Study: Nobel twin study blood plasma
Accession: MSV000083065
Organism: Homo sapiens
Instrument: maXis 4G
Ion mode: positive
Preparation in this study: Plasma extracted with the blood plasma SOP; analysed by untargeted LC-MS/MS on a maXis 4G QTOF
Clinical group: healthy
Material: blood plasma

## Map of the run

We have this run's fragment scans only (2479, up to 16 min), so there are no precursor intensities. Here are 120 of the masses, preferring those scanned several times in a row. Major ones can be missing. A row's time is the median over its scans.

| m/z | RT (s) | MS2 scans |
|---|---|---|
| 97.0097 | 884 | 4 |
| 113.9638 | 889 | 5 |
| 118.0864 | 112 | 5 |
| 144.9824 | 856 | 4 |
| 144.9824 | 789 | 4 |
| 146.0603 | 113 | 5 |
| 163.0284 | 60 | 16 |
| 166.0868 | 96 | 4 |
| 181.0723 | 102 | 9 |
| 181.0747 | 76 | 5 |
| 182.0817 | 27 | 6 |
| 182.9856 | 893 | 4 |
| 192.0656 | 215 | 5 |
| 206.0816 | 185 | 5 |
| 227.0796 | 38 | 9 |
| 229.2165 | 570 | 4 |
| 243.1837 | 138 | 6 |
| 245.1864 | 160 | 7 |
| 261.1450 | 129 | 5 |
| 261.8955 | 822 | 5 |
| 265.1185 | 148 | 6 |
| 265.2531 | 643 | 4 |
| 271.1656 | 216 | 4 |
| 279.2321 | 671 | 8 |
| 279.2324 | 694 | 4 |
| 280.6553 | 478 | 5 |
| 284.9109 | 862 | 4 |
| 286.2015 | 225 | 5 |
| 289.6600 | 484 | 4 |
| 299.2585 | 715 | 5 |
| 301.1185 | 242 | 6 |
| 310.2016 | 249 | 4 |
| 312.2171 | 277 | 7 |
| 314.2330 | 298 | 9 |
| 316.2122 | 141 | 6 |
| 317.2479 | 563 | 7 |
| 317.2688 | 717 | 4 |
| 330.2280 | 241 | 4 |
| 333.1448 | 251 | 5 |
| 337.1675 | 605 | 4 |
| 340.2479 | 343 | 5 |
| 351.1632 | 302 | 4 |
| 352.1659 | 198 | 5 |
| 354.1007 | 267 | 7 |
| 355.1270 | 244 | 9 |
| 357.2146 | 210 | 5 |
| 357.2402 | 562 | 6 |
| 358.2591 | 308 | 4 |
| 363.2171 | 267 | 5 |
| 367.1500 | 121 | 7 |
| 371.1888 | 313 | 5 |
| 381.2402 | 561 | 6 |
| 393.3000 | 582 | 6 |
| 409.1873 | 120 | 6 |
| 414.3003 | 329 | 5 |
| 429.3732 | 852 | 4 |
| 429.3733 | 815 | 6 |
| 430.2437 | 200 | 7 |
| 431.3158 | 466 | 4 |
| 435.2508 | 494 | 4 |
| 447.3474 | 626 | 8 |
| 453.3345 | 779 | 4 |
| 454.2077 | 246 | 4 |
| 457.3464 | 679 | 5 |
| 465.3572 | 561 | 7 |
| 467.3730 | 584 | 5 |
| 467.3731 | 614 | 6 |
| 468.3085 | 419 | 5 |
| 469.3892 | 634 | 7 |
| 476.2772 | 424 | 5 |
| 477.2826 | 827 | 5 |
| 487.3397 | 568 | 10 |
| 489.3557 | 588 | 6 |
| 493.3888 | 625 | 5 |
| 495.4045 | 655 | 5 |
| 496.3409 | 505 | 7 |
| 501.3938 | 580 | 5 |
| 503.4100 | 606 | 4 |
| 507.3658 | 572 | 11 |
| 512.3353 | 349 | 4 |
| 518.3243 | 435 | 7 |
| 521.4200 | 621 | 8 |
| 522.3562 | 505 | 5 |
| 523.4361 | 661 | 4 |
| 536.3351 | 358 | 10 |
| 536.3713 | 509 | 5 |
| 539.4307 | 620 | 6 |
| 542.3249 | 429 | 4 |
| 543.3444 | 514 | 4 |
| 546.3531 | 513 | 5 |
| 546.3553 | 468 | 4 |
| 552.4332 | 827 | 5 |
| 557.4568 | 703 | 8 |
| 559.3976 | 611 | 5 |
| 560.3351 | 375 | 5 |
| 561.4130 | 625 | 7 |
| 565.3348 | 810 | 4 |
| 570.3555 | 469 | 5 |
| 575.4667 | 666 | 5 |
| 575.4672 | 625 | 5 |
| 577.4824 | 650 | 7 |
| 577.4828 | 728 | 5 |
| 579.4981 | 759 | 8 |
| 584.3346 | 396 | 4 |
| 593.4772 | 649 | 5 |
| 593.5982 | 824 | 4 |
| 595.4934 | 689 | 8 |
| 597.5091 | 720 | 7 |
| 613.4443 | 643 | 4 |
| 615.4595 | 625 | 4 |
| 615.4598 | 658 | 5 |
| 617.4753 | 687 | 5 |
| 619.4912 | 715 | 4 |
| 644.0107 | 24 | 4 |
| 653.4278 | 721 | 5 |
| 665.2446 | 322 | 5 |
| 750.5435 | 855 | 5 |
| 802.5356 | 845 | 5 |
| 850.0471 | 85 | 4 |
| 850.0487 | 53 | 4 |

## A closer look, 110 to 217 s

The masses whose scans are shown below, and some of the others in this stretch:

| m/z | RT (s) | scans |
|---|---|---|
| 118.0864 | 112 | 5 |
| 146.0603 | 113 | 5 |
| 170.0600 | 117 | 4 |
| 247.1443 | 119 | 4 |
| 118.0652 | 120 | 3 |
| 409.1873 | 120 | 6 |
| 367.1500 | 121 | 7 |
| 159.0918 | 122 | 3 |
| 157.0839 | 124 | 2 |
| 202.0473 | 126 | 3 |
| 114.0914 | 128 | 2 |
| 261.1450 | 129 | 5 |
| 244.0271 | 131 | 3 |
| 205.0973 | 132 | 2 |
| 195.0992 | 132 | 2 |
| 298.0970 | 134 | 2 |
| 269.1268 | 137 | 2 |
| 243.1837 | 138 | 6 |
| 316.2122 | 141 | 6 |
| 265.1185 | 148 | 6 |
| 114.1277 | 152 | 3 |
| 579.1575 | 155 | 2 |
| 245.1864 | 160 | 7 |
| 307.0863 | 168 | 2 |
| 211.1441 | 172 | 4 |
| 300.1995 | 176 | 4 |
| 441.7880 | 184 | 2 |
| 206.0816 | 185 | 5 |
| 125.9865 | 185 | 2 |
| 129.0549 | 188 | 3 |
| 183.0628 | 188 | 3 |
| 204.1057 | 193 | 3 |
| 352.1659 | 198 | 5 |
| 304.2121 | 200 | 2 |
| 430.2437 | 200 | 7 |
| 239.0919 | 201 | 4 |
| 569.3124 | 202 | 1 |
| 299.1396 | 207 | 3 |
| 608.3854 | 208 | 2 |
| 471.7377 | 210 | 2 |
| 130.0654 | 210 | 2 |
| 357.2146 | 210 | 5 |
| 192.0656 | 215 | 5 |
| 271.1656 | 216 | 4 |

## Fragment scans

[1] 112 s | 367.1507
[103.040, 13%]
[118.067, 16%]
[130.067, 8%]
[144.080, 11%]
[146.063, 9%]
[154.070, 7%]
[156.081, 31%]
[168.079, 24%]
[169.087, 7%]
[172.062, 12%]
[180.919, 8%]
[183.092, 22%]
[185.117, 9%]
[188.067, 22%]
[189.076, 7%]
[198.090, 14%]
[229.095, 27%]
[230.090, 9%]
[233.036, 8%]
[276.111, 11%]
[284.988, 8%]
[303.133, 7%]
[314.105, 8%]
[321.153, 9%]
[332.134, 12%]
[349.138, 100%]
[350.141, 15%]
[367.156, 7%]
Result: The ion is C17H23N2O7+. This scan alone may not settle the call.

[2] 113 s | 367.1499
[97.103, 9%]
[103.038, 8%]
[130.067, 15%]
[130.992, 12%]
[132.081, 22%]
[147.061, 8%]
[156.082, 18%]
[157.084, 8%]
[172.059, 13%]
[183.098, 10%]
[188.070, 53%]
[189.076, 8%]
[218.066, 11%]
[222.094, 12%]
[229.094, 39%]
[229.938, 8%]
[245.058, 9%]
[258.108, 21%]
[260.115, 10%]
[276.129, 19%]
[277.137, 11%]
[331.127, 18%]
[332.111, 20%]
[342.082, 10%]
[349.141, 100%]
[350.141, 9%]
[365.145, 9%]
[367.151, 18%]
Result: Best ion formula, uncertain: C17H23N2O7+.
Peak formulas, by exact mass:
  103.038 C4H7O3+
  132.081 C9H10N+
  156.082 C11H10N+
  183.098 C5H15N2O5+ (C12H8O2 lost)
  218.066 C8H12NO6+ (C9H11NO lost)
  229.094 C10H15NO5+•
  260.115 C14H16N2O3+•
  349.141 C17H21N2O6+ (H2O lost)
Possible structures for C17H22N2O7 [M+H]+ (probability):
  Cc1cc(C)c2c(CC(=O)NC3C(O)OC(CO)C(O)C3O)noc2c1 0.14
  Tryptophan 2-C-mannoside, NC(Cc1c(C2OC(CO)C(O)C(O)C2O)[nH]c2ccccc12)C(=O)O 0.04
  Cc1cc2onc(CC(=O)NC3C(O)OC(CO)C(O)C3O)c2cc1C 0.04
  none of these 0.78

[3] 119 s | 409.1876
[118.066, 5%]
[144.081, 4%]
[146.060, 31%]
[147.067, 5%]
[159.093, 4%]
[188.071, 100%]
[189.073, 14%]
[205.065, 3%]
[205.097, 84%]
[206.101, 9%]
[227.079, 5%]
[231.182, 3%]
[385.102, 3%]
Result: The ion is C22H25N4O4+. Class: Indoles and derivatives.
Peak formulas, by exact mass:
  118.066 C8H8N+
  146.060 C9H8NO+
  188.071 C11H10NO2+
  205.097 C11H13N2O2+

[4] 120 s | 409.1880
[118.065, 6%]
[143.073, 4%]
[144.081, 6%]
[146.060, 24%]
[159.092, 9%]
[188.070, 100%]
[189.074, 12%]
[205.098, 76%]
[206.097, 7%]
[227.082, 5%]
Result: The ion is C22H25N4O4+. Class: Indoles and derivatives.
Peak formulas, by exact mass:
  118.065 C8H8N+
  144.081 C10H10N+
  146.060 C9H8NO+
  159.092 C10H11N2+
  188.070 C11H10NO2+
  205.098 C11H13N2O2+
  206.097 C15H12N+
  227.082 C13H11N2O2+ (C9H14N2O2 lost)

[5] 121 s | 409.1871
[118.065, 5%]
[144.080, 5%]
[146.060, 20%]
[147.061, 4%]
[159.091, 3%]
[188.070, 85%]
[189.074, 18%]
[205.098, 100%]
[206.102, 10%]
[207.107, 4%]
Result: The ion is C22H25N4O4+. Class: Indoles and derivatives.
Peak formulas, by exact mass:
  118.065 C8H8N+
  144.080 C10H10N+
  146.060 C9H8NO+
  188.070 C11H10NO2+
  205.098 C11H13N2O2+

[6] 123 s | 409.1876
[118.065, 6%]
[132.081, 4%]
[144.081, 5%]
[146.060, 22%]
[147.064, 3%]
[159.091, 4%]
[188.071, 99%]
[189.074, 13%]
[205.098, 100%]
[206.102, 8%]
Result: The ion is C22H25N4O4+.
Peak formulas, by exact mass:
  118.065 C8H8N+
  144.081 C10H10N+
  146.060 C9H8NO+
  188.071 C11H10NO2+
  205.098 C11H13N2O2+

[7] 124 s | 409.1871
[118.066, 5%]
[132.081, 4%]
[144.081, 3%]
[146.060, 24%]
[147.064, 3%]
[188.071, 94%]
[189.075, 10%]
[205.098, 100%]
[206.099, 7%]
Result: The ion is C22H25N4O4+.
Peak formulas, by exact mass:
  132.081 C9H10N+
  146.060 C9H8NO+
  188.071 C11H10NO2+
  205.098 C11H13N2O2+

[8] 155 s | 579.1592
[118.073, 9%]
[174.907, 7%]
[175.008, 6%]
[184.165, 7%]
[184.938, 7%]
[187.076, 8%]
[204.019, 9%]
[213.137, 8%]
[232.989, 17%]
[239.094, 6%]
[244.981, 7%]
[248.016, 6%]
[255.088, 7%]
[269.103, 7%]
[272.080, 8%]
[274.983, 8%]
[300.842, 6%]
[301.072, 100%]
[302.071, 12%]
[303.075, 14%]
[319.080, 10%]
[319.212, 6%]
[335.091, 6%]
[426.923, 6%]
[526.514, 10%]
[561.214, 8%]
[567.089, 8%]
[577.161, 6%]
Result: Candidate ion formulas, none certain: C27H28N2NaO11+ 0.15.

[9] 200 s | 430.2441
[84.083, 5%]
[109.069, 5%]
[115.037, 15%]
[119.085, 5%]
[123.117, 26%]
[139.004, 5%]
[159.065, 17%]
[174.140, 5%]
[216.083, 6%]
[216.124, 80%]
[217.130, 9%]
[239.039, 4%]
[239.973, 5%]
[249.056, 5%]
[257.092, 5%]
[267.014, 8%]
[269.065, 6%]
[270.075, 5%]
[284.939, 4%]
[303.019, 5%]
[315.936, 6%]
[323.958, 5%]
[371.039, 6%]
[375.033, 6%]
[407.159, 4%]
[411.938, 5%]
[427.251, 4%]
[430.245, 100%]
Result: Best ion formula, uncertain: C21H36NO8+. This scan alone may not settle the call.
Peak formulas, by exact mass:
  119.085 C9H11+
  123.117 C9H15+
  159.065 C7H11O4+
  216.124 C10H18NO4+
  430.245 precursor

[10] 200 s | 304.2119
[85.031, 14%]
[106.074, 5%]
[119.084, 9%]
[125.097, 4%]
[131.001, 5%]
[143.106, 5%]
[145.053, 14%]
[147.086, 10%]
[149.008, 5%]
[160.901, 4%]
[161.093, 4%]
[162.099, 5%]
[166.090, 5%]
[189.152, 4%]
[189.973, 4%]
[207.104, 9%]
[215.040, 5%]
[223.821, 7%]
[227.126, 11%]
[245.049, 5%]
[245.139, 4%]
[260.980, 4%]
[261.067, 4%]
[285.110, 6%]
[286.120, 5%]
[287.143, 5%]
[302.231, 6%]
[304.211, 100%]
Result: The ion is C15H30NO5+. This scan alone may not settle the call.

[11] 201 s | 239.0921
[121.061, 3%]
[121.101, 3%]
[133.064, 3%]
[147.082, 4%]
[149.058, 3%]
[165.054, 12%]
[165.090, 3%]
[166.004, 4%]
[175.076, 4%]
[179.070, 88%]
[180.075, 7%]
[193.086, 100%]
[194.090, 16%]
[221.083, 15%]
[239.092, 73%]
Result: Ion C12H15O5+, likely [M+H]+ of C12H14O5; structure open. This scan alone may not settle the call.
Peak formulas, by exact mass:
  147.082 C10H11O+ (C2H4O4 lost)
  179.070 C10H11O3+ (C2H4O2 lost)
  193.086 C11H13O3+ (CH2O2 lost)
  239.092 precursor
Possible structures for C12H14O5 [M+H]+ (probability):
  3-carboxy-4-methyl-5-propylene-2-furanpropanoic acid, CC=Cc1oc(CCC(=O)O)c(C(=O)O)c1C 0.32
  3,4-dimethyl-5-carboxyethyl-2-furanacrylic acid, Cc1c(C=CC(=O)O)oc(CCC(=O)O)c1C 0.13
  CC1=CC(=O)C(CC(=O)O)(CC(=O)O)C(C)=C1 0.03
  CC1=CC=C(C)C(CC(=O)O)(CC(=O)O)C1=O 0.03
  none of these 0.49

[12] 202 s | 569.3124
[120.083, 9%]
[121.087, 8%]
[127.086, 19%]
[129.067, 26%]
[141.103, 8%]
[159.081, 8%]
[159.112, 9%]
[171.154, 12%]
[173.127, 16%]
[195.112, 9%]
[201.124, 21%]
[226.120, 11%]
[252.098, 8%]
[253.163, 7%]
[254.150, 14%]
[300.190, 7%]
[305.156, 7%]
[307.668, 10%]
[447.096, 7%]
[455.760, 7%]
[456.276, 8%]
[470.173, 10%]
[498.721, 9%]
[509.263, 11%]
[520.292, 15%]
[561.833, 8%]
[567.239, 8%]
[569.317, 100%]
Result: Best ion formula, uncertain: C24H50NaO13+. Another ion of the same compound would help confirm this.

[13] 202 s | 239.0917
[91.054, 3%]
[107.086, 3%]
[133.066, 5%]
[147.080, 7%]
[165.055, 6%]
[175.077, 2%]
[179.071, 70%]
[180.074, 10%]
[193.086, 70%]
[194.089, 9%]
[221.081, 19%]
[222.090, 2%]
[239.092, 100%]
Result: Ion C12H15O5+, likely [M+H]+ of C12H14O5; structure open.
Peak formulas, by exact mass:
  91.054 C7H7+ (C5H8O5 lost)
  147.080 C10H11O+ (C2H4O4 lost)
  165.055 C9H9O3+ (C3H6O2 lost)
  179.071 C10H11O3+ (C2H4O2 lost)
  193.086 C11H13O3+ (CH2O2 lost)
  221.081 C12H13O4+ (H2O lost)
  239.092 precursor
Possible structures for C12H14O5 [M+H]+ (probability):
  3-carboxy-4-methyl-5-propylene-2-furanpropanoic acid, CC=Cc1oc(CCC(=O)O)c(C(=O)O)c1C 0.32
  3,4-dimethyl-5-carboxyethyl-2-furanacrylic acid, Cc1c(C=CC(=O)O)oc(CCC(=O)O)c1C 0.05
  none of these 0.63

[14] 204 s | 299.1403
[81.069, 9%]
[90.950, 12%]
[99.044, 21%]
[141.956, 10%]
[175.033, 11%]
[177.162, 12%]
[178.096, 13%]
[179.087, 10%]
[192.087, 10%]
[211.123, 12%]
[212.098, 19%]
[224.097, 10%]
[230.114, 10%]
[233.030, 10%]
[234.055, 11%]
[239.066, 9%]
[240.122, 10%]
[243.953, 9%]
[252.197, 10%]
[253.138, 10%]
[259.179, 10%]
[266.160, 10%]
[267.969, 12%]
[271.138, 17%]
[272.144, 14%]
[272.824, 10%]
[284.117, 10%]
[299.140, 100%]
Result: Best ion formula, uncertain: C17H19N2O3+. This scan alone may not settle the call. Much of the strong signal is not assigned to this ion.

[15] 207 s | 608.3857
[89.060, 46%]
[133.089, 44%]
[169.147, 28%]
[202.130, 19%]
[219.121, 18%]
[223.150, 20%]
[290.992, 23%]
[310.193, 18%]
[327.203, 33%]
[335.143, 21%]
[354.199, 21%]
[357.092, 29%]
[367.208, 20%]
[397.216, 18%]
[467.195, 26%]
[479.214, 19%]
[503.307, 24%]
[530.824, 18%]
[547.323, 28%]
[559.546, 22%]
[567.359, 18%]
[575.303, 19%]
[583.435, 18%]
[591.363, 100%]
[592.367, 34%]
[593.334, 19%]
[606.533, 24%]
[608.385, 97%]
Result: Best ion formula, uncertain: C26H58NO14+. This scan alone may not settle the call.

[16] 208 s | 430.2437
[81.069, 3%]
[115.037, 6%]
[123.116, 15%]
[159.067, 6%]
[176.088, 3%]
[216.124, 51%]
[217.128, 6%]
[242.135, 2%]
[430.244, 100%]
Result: The ion is C21H36NO8+. This scan alone may not settle the call.
Peak formulas, by exact mass:
  216.124 C10H18NO4+
  430.244 precursor

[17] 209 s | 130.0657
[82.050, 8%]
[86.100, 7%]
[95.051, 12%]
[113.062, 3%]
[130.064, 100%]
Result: Best ion formula, uncertain: C9H8N+. This scan alone may not settle the call.

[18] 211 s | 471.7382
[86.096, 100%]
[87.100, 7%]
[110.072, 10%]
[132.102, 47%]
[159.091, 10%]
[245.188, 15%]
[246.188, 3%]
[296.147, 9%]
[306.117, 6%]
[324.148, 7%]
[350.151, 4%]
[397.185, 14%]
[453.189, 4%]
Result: Fragments with one fitting formula: 132.102 C6H14NO2+, 86.096 C5H12N+.

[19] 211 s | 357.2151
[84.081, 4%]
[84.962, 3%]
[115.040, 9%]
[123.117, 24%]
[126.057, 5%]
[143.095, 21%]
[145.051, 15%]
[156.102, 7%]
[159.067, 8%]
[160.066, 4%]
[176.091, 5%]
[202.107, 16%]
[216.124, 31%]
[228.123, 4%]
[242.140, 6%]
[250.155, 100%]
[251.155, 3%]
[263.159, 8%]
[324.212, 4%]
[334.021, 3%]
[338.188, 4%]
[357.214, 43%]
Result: Fragments with one fitting formula: 145.051 C7H5N4+, 123.117 C9H15+, 115.040 C5H7O3+.

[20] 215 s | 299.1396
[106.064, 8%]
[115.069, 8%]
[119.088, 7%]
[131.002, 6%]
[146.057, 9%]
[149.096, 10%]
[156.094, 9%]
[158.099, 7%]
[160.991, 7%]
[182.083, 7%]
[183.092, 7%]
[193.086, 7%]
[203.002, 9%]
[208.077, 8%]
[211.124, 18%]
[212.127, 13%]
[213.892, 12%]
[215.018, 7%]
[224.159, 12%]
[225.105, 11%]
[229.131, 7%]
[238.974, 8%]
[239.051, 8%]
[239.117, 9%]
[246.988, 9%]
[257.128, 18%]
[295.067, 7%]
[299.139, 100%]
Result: Best ion formula, uncertain: C17H19N2O3+.

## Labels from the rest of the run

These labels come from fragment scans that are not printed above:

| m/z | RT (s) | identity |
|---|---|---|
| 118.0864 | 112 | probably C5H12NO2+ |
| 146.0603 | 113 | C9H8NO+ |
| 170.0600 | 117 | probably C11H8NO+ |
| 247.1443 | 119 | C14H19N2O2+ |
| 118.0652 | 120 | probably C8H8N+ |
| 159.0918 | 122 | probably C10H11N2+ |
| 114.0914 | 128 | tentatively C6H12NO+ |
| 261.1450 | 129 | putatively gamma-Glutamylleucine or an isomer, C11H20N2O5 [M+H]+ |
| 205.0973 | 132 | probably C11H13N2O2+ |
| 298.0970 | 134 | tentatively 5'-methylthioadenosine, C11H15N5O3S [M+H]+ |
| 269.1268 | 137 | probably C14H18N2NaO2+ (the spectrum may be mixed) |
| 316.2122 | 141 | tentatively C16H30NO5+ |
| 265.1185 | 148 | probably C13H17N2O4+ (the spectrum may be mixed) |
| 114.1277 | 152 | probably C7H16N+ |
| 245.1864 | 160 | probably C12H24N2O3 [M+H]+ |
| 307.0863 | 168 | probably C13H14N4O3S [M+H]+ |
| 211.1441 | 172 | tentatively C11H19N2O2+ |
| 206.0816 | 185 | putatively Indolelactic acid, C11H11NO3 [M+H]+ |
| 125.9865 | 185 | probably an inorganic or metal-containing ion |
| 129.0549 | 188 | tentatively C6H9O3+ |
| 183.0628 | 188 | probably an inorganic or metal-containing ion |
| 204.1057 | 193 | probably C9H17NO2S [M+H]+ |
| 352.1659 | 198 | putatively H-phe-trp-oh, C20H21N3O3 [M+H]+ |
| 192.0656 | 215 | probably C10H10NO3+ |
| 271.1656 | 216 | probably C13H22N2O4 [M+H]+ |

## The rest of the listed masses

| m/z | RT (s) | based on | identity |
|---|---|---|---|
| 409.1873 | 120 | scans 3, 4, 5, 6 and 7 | C22H25N4O4+ |
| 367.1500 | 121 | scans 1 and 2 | probably C17H23N2O7+ |
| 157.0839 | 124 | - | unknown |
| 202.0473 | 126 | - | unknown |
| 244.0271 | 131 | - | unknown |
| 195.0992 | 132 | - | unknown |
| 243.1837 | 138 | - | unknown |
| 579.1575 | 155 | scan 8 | unknown |
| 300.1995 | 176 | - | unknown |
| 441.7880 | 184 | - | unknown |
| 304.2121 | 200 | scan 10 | probably C15H30NO5+ |
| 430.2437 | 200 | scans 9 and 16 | tentatively C21H36NO8+ |
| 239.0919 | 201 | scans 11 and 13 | probably C12H14O5 [M+H]+ |
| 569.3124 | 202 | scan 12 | tentatively C24H50NaO13+ |
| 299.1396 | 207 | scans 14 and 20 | tentatively C17H19N2O3+ (the spectrum may be mixed) |
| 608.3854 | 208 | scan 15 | tentatively C26H58NO14+, in a PEG-type series, so probably a contaminant |
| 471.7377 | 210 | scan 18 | unknown |
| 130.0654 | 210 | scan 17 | tentatively C9H8N+ |
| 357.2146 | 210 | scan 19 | unknown |